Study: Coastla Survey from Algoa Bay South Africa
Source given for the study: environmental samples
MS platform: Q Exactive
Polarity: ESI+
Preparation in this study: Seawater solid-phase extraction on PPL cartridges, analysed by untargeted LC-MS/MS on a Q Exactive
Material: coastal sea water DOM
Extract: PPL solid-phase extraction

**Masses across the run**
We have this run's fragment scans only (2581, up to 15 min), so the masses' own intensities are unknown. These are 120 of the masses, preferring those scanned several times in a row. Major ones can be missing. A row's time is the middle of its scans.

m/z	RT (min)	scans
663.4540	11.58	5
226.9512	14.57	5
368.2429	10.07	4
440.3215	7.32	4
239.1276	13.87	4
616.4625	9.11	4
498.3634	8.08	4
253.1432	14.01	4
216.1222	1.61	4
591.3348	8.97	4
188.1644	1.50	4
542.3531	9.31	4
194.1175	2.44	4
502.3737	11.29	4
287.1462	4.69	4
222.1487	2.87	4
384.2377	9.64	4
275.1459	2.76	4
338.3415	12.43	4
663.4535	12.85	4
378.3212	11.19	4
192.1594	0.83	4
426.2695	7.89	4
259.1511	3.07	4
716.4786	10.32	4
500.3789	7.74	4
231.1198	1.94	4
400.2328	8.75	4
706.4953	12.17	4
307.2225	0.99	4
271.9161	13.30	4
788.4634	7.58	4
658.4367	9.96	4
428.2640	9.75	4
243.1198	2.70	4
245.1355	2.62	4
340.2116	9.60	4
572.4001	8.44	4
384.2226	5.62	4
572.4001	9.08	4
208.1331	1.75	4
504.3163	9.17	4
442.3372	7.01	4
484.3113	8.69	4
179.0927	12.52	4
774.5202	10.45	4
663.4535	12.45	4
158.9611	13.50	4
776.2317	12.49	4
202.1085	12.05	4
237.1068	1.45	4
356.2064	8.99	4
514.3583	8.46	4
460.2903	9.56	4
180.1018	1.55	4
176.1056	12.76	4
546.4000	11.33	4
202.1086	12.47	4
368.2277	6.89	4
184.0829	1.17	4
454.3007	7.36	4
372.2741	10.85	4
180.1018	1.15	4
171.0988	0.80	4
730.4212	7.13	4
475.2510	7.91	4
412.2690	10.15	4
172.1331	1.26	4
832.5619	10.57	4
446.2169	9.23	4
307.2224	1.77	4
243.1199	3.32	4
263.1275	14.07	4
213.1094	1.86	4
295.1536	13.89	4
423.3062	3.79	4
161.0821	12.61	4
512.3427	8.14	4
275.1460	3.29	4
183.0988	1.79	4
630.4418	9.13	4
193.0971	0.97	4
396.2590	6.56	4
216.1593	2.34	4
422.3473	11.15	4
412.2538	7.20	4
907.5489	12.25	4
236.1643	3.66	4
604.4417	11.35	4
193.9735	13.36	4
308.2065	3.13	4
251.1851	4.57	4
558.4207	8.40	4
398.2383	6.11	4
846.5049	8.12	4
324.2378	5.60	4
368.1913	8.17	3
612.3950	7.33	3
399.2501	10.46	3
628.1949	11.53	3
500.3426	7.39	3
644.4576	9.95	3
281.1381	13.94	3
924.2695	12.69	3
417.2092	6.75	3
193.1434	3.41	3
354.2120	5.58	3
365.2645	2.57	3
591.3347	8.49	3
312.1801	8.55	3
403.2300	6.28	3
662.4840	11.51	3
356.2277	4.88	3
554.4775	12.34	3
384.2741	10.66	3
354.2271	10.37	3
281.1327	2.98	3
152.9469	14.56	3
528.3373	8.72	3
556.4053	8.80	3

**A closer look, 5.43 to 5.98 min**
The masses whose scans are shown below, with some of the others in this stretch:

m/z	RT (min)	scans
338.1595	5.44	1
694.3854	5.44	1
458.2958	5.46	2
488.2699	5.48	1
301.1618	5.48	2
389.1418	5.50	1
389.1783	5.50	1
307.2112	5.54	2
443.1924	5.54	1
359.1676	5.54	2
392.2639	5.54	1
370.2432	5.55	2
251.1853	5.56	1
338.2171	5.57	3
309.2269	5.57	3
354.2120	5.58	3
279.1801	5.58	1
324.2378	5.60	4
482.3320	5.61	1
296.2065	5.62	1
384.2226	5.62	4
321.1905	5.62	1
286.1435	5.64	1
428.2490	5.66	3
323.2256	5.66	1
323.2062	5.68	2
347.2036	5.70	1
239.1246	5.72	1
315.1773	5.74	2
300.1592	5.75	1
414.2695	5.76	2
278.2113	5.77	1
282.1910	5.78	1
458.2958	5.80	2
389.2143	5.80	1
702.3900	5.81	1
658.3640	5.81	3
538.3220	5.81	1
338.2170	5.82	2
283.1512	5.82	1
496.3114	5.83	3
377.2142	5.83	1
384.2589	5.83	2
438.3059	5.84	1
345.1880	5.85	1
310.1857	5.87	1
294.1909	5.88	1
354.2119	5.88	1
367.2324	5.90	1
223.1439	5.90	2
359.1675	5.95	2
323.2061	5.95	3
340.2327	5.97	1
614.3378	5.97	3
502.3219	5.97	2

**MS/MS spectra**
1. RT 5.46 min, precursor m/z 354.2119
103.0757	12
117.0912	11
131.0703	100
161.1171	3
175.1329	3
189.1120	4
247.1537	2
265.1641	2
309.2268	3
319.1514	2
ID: Likely formula C15H28O8 ([M+NH4]+, ion C15H32NO8+).
Fragment ions: 131.0703 = C6H11O3+; 117.0912 = C6H13O2+; 103.0757 = C5H11O2+

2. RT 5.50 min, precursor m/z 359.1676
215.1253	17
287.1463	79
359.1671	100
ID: Elutes with scan 1, and the two masses fit one molecule, C15H28O8, as [M+NH4]+ there and [M+Na]+ here. The ion is then C15H28NaO8+.
Fragment ions: 359.1671 = C15H28NaO8+ (precursor); 287.1463 = C12H24NaO6+ (loss of C3H4O2); 215.1253 = C9H20NaO4+

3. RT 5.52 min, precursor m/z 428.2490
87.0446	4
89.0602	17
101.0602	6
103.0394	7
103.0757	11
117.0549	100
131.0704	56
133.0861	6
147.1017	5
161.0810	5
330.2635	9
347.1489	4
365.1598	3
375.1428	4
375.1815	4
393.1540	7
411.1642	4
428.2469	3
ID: Likely formula C18H34O10 ([M+NH4]+, ion C18H38NO10+).
Candidates for C18H34O10 [M+NH4]+, with the chance of each: 23% CCOC(=O)COCCOCCOCCOCCOCCOCC(=O)OCC; 8% COC(=O)CCOCCOCCOCCOCCOCCOCCC(=O)OC; 6% O=CCOCCOCCOCCOCCOCCOCCOCCOCC=O; 3% CCOC(=O)CCOCCOCCOCCOCCOCCOCC(=O)OC; 60% other
Fragment ions: 428.2469 = C18H38NO10+ (precursor); 161.0810 = C7H13O4+; 147.1017 = C7H15O3+; 133.0861 = C6H13O3+; 131.0704 = C6H11O3+; 117.0549 = C5H9O3+; 103.0757 = C5H11O2+; 103.0394 = C4H7O3+; 101.0602 = C5H9O2+; 89.0602 = C4H9O2+

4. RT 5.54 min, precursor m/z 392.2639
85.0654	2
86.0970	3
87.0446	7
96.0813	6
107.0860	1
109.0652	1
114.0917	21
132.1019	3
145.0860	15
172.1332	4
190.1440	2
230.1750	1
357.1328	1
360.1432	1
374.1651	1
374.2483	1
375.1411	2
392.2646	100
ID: Tentative composition C19H38NO7+. The call may need more than this one scan.
Fragment ions: 392.2646 = C19H38NO7+ (precursor); 230.1750 = C12H24NO3+; 190.1440 = C9H20NO3+; 172.1332 = C9H18NO2+; 145.0860 = C7H13O3+; 109.0652 = C7H9O+; 107.0860 = C8H11+; 87.0446 = C4H7O2+; 85.0654 = C5H9O+

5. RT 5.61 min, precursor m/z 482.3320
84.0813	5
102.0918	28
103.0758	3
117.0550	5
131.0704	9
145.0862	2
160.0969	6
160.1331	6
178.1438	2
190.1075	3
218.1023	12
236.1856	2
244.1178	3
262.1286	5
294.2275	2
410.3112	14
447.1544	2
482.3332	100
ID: The ion is best explained as C23H48NO9+.
Fragment ions: 482.3332 = C23H48NO9+ (precursor); 410.3112 = C20H44NO7+ (loss of C3H4O2); 294.2275 = C14H32NO5+; 262.1286 = C11H20NO6+; 244.1178 = C11H18NO5+; 236.1856 = C11H26NO4+; 218.1023 = C9H16NO5+; 190.1075 = C8H16NO4+; 178.1438 = C8H20NO3+; 160.1331 = C8H18NO2+; 160.0969 = C7H14NO3+; 145.0862 = C7H13O3+; 131.0704 = C6H11O3+; 117.0550 = C5H9O3+; 103.0758 = C5H11O2+; 102.0918 = C5H12NO+; 84.0813 = C5H10N+

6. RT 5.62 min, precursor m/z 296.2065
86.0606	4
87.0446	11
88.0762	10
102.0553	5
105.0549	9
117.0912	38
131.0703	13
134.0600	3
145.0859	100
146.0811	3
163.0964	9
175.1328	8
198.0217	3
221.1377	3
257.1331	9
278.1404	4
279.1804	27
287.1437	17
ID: The ion is C13H30NO6+.
Fragment ions: 279.1804 = C13H27O6+ (loss of NH3); 175.1328 = C9H19O3+; 163.0964 = C7H15O4+; 145.0859 = C7H13O3+; 131.0703 = C6H11O3+; 117.0912 = C6H13O2+; 105.0549 = C4H9O3+; 87.0446 = C4H7O2+

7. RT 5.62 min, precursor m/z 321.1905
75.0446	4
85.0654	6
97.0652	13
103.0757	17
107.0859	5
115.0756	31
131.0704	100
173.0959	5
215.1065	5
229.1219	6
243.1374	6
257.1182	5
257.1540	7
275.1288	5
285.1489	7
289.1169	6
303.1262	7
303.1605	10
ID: Tentative composition C15H29O7+. Another ion of the same compound would help confirm this.
Fragment ions: 173.0959 = C12H13O+; 131.0704 = C6H11O3+; 115.0756 = C6H11O2+; 107.0859 = C8H11+; 103.0757 = C5H11O2+; 97.0652 = C6H9O+; 85.0654 = C5H9O+; 75.0446 = C3H7O2+

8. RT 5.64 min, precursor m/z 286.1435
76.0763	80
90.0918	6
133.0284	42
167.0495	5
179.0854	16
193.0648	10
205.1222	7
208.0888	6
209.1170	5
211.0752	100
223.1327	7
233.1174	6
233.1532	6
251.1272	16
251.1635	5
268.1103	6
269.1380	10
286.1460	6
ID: Likely formula C17H19NO3 ([M+H]+, ion C17H20NO3+). Likely class: Benzene and substituted derivatives.
Fragment ions: 286.1460 = C17H20NO3+ (precursor); 233.1174 = C14H17O3+ (loss of C3H3N); 211.0752 = C14H11O2+ (loss of C3H9NO); 209.1170 = C12H17O3+ (loss of C5H3N); 205.1222 = C13H17O2+ (loss of C4H3NO); 193.0648 = C14H9O+; 179.0854 = C14H11+; 167.0495 = C12H7O+; 133.0284 = C8H5O2+; 90.0918 = C4H12NO+; 76.0763 = C3H10NO+

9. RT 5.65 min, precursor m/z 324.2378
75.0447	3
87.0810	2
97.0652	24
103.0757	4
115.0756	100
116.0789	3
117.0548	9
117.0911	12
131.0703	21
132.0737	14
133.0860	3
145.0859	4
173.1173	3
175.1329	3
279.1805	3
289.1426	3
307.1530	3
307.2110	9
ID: Likely formula C15H30O6 ([M+NH4]+, ion C15H34NO6+).
Fragment ions: 307.2110 = C15H31O6+ (loss of NH3); 145.0859 = C7H13O3+; 131.0703 = C6H11O3+; 117.0911 = C6H13O2+; 117.0548 = C5H9O3+; 115.0756 = C6H11O2+; 103.0757 = C5H11O2+; 97.0652 = C6H9O+

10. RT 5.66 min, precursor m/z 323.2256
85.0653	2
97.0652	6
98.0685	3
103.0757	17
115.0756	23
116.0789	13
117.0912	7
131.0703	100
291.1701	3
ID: Tentative composition C15H32NO6+. What was isolated is the M+1 isotope of that ion.

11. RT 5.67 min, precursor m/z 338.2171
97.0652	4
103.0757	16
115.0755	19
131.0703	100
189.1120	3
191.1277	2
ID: Likely formula C15H28O7 ([M+NH4]+, ion C15H32NO7+).
Fragment ions: 131.0703 = C6H11O3+; 115.0755 = C6H11O2+; 103.0757 = C5H11O2+; 97.0652 = C6H9O+

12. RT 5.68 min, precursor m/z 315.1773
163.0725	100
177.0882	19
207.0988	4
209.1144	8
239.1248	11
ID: The ion is C12H23N6O4+. Another ion of the same compound would help confirm this.
Fragment ions: 239.1248 = C9H15N6O2+ (loss of C3H8O2); 209.1144 = C8H13N6O+; 163.0725 = C6H7N6+

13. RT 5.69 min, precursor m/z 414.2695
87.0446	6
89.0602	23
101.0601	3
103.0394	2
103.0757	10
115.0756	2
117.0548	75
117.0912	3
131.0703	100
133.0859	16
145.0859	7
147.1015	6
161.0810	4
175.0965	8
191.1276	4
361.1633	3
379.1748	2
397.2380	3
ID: Likely formula C18H36O9 ([M+NH4]+, ion C18H40NO9+).
Candidates for C18H36O9 [M+NH4]+, with the chance of each: 19% COC(=O)COCCOCCOCCOCCOCCOCCOC(C)C; 8% CCOCCOCCOCCOCCOCCOCCOCCC(=O)OC; 73% other
Fragment ions: 175.0965 = C8H15O4+; 147.1015 = C7H15O3+; 145.0859 = C7H13O3+; 133.0859 = C6H13O3+; 131.0703 = C6H11O3+; 117.0548 = C5H9O3+; 103.0757 = C5H11O2+; 89.0602 = C4H9O2+; 87.0446 = C4H7O2+

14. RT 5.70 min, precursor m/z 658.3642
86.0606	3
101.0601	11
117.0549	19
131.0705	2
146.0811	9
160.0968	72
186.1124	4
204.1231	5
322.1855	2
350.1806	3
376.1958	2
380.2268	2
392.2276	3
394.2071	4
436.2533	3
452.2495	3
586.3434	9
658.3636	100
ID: Precursor ion composition C29H56NO15+; no structure assigned.
Fragment ions: 658.3636 = C29H56NO15+ (precursor); 586.3434 = C26H52NO13+ (loss of C3H4O2); 452.2495 = C20H38NO10+; 394.2071 = C17H32NO9+; 392.2276 = C18H34NO8+; 350.1806 = C15H28NO8+; 204.1231 = C9H18NO4+; 186.1124 = C9H16NO3+; 160.0968 = C7H14NO3+; 146.0811 = C6H12NO3+; 117.0549 = C5H9O3+; 101.0601 = C5H9O2+

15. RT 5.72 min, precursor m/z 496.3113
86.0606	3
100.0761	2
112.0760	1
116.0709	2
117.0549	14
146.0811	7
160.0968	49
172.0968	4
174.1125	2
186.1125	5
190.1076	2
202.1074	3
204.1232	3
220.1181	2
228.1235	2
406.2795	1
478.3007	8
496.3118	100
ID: The ion is C23H46NO10+.
Fragment ions: 496.3118 = C23H46NO10+ (precursor); 478.3007 = C23H44NO9+ (loss of H2O); 220.1181 = C9H18NO5+; 204.1232 = C9H18NO4+; 202.1074 = C9H16NO4+; 190.1076 = C8H16NO4+; 186.1125 = C9H16NO3+; 172.0968 = C8H14NO3+; 160.0968 = C7H14NO3+; 146.0811 = C6H12NO3+; 117.0549 = C5H9O3+; 116.0709 = C5H10NO2+; 86.0606 = C4H8NO+

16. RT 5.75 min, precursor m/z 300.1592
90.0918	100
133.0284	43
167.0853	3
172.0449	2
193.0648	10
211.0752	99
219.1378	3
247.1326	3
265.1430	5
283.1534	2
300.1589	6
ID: Likely formula C18H21NO3 ([M+H]+, ion C18H22NO3+). Likely class: Benzene and substituted derivatives.
Candidates for C18H21NO3 [M+H]+, with the chance of each: 7% 2-[2-(dimethylamino)ethoxy]-2,2-diphenylacetic acid, CN(C)CCOC(C(=O)O)(c1ccccc1)c1ccccc1 (in silico); 6% 2-[2-(dimethylamino)ethoxy-phenylmethyl]benzoic acid, CN(C)CCOC(c1ccccc1)c1ccccc1C(=O)O; 87% other
Fragment ions: 300.1589 = C18H22NO3+ (precursor); 211.0752 = C14H11O2+ (loss of C4H11NO); 133.0284 = C8H5O2+; 90.0918 = C4H12NO+

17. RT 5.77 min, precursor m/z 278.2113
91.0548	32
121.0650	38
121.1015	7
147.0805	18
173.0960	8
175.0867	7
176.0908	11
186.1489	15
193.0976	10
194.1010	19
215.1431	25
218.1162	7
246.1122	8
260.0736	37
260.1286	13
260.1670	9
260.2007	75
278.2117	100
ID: The ion is C17H28NO2+. Likely class: Phenol ethers.
Candidates for C17H27NO2 [M+H]+, with the chance of each: 35% Venlafaxine, COc1ccc(C(CN(C)C)C2(O)CCCCC2)cc1; 65% other
Fragment ions: 278.2117 = C17H28NO2+ (precursor); 260.2007 = C17H26NO+ (loss of H2O); 215.1431 = C15H19O+; 186.1489 = C10H20NO2+ (loss of C7H8); 147.0805 = C10H11O+; 121.1015 = C9H13+; 121.0650 = C8H9O+; 91.0548 = C7H7+

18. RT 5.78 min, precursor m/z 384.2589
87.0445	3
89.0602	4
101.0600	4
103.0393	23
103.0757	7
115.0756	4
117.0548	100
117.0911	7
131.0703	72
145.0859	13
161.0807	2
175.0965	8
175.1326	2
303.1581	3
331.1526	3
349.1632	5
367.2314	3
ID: Likely formula C17H34O8 ([M+NH4]+, ion C17H38NO8+). Likely class: Carboxylic acids and derivatives.
Fragment ions: 175.0965 = C8H15O4+; 145.0859 = C7H13O3+; 131.0703 = C6H11O3+; 117.0911 = C6H13O2+; 117.0548 = C5H9O3+; 103.0757 = C5H11O2+; 103.0393 = C4H7O3+

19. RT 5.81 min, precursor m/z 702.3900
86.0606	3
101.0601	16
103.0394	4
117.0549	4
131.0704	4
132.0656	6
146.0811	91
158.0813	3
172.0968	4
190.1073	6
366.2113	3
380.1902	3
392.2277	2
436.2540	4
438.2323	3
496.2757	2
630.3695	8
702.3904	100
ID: The ion is C31H60NO16+.
Fragment ions: 702.3904 = C31H60NO16+ (precursor); 630.3695 = C28H56NO14+ (loss of C3H4O2); 436.2540 = C20H38NO9+; 190.1073 = C8H16NO4+; 172.0968 = C8H14NO3+; 146.0811 = C6H12NO3+; 132.0656 = C5H10NO3+; 131.0704 = C6H11O3+; 117.0549 = C5H9O3+; 103.0394 = C4H7O3+; 101.0601 = C5H9O2+

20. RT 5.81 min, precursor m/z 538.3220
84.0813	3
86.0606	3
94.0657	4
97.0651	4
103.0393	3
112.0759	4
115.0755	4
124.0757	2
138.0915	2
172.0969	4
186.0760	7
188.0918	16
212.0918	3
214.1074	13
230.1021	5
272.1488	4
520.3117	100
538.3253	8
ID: Tentative composition C25H48NO11+.
Fragment ions: 538.3253 = C25H48NO11+ (precursor); 520.3117 = C25H46NO10+ (loss of H2O); 230.1021 = C10H16NO5+; 214.1074 = C10H16NO4+; 188.0918 = C8H14NO4+; 186.0760 = C8H12NO4+; 115.0755 = C6H11O2+; 97.0651 = C6H9O+

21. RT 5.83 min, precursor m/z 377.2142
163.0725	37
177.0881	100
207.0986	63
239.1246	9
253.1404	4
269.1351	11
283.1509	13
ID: Level 2: C14H28N6O6 | [M+H]+ | COCN(CO)c1nc(N(COC)COC)nc(N(COC)COC)n1 Isomers are not excluded.
Fragment ions: 283.1509 = C11H19N6O3+; 253.1404 = C9H21N2O6+; 239.1246 = C8H19N2O6+; 177.0881 = C7H9N6+; 163.0725 = C6H7N6+

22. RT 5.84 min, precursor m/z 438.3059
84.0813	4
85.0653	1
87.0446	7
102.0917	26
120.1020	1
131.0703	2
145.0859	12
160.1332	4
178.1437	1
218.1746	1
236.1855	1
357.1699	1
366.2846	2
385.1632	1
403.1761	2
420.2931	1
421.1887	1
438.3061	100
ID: Tentative composition C21H44NO8+. Another ion of the same compound would help confirm this.
Fragment ions: 438.3061 = C21H44NO8+ (precursor); 366.2846 = C18H40NO6+ (loss of C3H4O2); 236.1855 = C11H26NO4+; 178.1437 = C8H20NO3+; 160.1332 = C8H18NO2+; 145.0859 = C7H13O3+; 131.0703 = C6H11O3+; 120.1020 = C5H14NO2+; 102.0917 = C5H12NO+; 87.0446 = C4H7O2+; 85.0653 = C5H9O+; 84.0813 = C5H10N+

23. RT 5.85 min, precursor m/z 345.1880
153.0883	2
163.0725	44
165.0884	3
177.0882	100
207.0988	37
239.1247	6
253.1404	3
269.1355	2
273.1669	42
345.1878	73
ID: Likely formula C15H30O7 ([M+Na]+, ion C15H30NaO7+). Another ion of the same compound would help confirm this.
Fragment ions: 345.1878 = C15H30NaO7+ (precursor); 273.1669 = C12H26NaO5+ (loss of C3H4O2); 239.1247 = C11H20NaO4+

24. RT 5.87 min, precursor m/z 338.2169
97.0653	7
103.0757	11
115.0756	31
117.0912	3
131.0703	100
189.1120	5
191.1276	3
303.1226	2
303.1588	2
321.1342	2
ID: Likely formula C15H28O7 ([M+NH4]+, ion C15H32NO7+).
Fragment ions: 189.1120 = C9H17O4+; 131.0703 = C6H11O3+; 115.0756 = C6H11O2+; 103.0757 = C5H11O2+; 97.0653 = C6H9O+

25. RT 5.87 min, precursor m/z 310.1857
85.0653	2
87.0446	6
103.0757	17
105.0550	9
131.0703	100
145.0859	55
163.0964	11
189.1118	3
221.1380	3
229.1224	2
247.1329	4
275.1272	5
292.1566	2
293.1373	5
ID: Likely formula C13H24O7 ([M+NH4]+, ion C13H28NO7+).
Fragment ions: 163.0964 = C7H15O4+; 145.0859 = C7H13O3+; 131.0703 = C6H11O3+; 105.0550 = C4H9O3+; 103.0757 = C5H11O2+; 87.0446 = C4H7O2+

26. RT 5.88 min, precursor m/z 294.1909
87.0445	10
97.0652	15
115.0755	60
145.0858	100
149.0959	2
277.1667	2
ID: Likely formula C13H24O6 ([M+NH4]+, ion C13H28NO6+).
Fragment ions: 145.0858 = C7H13O3+; 115.0755 = C6H11O2+; 97.0652 = C6H9O+; 87.0445 = C4H7O2+

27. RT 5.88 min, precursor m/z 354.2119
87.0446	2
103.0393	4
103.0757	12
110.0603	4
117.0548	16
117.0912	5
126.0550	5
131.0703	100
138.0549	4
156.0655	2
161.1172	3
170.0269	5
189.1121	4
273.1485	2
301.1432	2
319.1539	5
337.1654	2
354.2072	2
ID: Likely formula C15H28O8 ([M+NH4]+, ion C15H32NO8+).
Fragment ions: 189.1121 = C9H17O4+; 131.0703 = C6H11O3+; 117.0912 = C6H13O2+; 117.0548 = C5H9O3+; 103.0757 = C5H11O2+; 103.0393 = C4H7O3+

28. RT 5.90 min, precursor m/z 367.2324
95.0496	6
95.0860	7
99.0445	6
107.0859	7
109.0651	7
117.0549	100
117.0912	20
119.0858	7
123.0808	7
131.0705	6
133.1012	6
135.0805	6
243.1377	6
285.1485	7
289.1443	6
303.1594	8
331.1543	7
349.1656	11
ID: Comes out with scan 18, and the two masses fit one molecule, C17H34O8, as [M+NH4]+ there and [M+H]+ here. That would make the ion C17H35O8+.
Fragment ions: 135.0805 = C9H11O+; 133.1012 = C10H13+; 131.0705 = C6H11O3+; 123.0808 = C8H11O+; 119.0858 = C9H11+; 117.0912 = C6H13O2+; 117.0549 = C5H9O3+; 109.0651 = C7H9O+; 107.0859 = C8H11+; 99.0445 = C5H7O2+; 95.0860 = C7H11+; 95.0496 = C6H7O+

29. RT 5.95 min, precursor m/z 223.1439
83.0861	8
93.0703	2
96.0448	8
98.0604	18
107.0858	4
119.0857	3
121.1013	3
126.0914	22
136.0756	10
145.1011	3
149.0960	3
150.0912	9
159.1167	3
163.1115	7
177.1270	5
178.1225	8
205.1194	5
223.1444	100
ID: The ion is C12H19N2O2+.
Fragment ions: 223.1444 = C12H19N2O2+ (precursor); 178.1225 = C11H16NO+ (loss of CH3NO); 163.1115 = C11H15O+ (loss of CH4N2O); 150.0912 = C9H12NO+ (loss of C3H7NO); 149.0960 = C10H13O+ (loss of C2H6N2O); 145.1011 = C11H13+ (loss of CH6N2O2); 136.0756 = C8H10NO+ (loss of C4H9NO); 126.0914 = C7H12NO+ (loss of C5H7NO); 121.1013 = C9H13+; 119.0857 = C9H11+; 107.0858 = C8H11+; 98.0604 = C5H8NO+; 96.0448 = C5H6NO+; 93.0703 = C7H9+; 83.0861 = C6H11+

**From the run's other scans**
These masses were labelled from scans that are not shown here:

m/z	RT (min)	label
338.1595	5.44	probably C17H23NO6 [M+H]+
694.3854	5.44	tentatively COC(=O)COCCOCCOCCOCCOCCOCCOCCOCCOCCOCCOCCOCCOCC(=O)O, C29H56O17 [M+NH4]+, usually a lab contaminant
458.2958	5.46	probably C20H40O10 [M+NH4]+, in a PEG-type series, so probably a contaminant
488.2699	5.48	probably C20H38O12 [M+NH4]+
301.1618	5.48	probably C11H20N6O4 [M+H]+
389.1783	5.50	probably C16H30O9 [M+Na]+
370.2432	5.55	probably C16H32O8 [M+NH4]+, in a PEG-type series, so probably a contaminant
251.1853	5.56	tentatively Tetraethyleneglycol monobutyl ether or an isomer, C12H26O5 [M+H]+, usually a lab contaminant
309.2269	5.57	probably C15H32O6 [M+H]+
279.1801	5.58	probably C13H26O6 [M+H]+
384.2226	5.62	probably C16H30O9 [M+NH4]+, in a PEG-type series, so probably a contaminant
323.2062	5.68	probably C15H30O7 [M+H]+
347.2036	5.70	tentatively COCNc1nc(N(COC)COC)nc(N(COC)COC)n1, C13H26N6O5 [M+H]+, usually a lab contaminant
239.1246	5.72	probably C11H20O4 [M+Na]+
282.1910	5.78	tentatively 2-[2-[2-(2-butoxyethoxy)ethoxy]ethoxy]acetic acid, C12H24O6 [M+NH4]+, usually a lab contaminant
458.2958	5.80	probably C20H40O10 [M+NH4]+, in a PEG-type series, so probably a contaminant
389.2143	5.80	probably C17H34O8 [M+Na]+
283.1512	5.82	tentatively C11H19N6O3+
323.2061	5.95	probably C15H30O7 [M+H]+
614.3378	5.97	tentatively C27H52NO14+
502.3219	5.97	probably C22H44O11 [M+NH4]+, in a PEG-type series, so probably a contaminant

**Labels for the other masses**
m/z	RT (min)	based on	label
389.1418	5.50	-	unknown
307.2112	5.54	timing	probably [M+H]+ of the molecule that gives 324.2378 (C15H30O6)
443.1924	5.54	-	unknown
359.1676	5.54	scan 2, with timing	probably [M+Na]+ of the molecule that gives 354.2120 (C15H28O8), in a PEG-type series, so probably a contaminant
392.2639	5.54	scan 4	tentatively C19H38NO7+
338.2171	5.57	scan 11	probably C15H28O7 [M+NH4]+
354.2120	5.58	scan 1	probably C15H28O8 [M+NH4]+, in a PEG-type series, so probably a contaminant
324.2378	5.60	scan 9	probably C15H30O6 [M+NH4]+
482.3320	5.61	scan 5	C23H48NO9+
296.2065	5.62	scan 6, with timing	probably [M+NH4]+ of the molecule that gives 279.1801 (C13H26O6)
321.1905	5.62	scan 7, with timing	probably [M+H]+ of the molecule that gives 338.2171 (C15H28O7)
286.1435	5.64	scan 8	probably C17H19NO3 [M+H]+
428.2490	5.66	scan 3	probably C18H34O10 [M+NH4]+, in a PEG-type series, so probably a contaminant
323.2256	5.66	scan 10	perhaps an isotope peak of C15H32NO6+
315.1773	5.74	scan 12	probably C12H23N6O4+
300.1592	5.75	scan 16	probably C18H21NO3 [M+H]+
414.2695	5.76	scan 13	probably C18H36O9 [M+NH4]+, in a PEG-type series, so probably a contaminant
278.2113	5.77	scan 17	C17H28NO2+
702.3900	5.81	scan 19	C31H60NO16+
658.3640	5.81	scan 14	C29H56NO15+
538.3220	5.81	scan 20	tentatively C25H48NO11+
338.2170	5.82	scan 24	probably C15H28O7 [M+NH4]+
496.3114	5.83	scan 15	C23H46NO10+
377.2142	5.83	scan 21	putatively COCN(CO)c1nc(N(COC)COC)nc(N(COC)COC)n1, C14H28N6O6 [M+H]+, usually a lab contaminant
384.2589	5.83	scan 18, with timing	probably [M+NH4]+ of the molecule that gives 367.2324 (C17H34O8)
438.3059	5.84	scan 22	tentatively C21H44NO8+
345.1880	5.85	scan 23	probably C15H30O7 [M+Na]+
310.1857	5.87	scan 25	probably C13H24O7 [M+NH4]+, in a PEG-type series, so probably a contaminant
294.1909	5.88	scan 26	probably C13H24O6 [M+NH4]+
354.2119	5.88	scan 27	probably C15H28O8 [M+NH4]+, in a PEG-type series, so probably a contaminant
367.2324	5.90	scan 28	probably C17H34O8 [M+H]+
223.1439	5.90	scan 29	C12H19N2O2+
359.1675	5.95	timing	probably [M+Na]+ of the molecule that gives 354.2119 (C15H28O8), in a PEG-type series, so probably a contaminant
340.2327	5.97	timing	probably [M+NH4]+ of the molecule that gives 323.2061 (C15H30O7)

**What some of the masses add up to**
- At 5.57 min, 2 masses probably come from one molecule, C15H28O7: 338.2171 [M+NH4]+ and 321.1905 [M+H]+.
- At 5.58 min, 2 masses probably come from one molecule, C15H28O8, in a PEG-type series, so probably a contaminant: 354.2120 [M+NH4]+ and 359.1676 [M+Na]+.
- At 5.58 min, 2 masses probably come from one molecule, C13H26O6: 279.1801 [M+H]+ and 296.2065 [M+NH4]+.
- At 5.60 min, 2 masses probably come from one molecule, C15H30O6: 324.2378 [M+NH4]+ and 307.2112 [M+H]+.
- At 5.88 min, 2 masses probably come from one molecule, C15H28O8, in a PEG-type series, so probably a contaminant: 354.2119 [M+NH4]+ and 359.1675 [M+Na]+.
- At 5.90 min, 2 masses probably come from one molecule, C17H34O8: 367.2324 [M+H]+ and 384.2589 [M+NH4]+.
- At 5.95 min, 2 masses probably come from one molecule, C15H30O7: 323.2061 [M+H]+ and 340.2327 [M+NH4]+.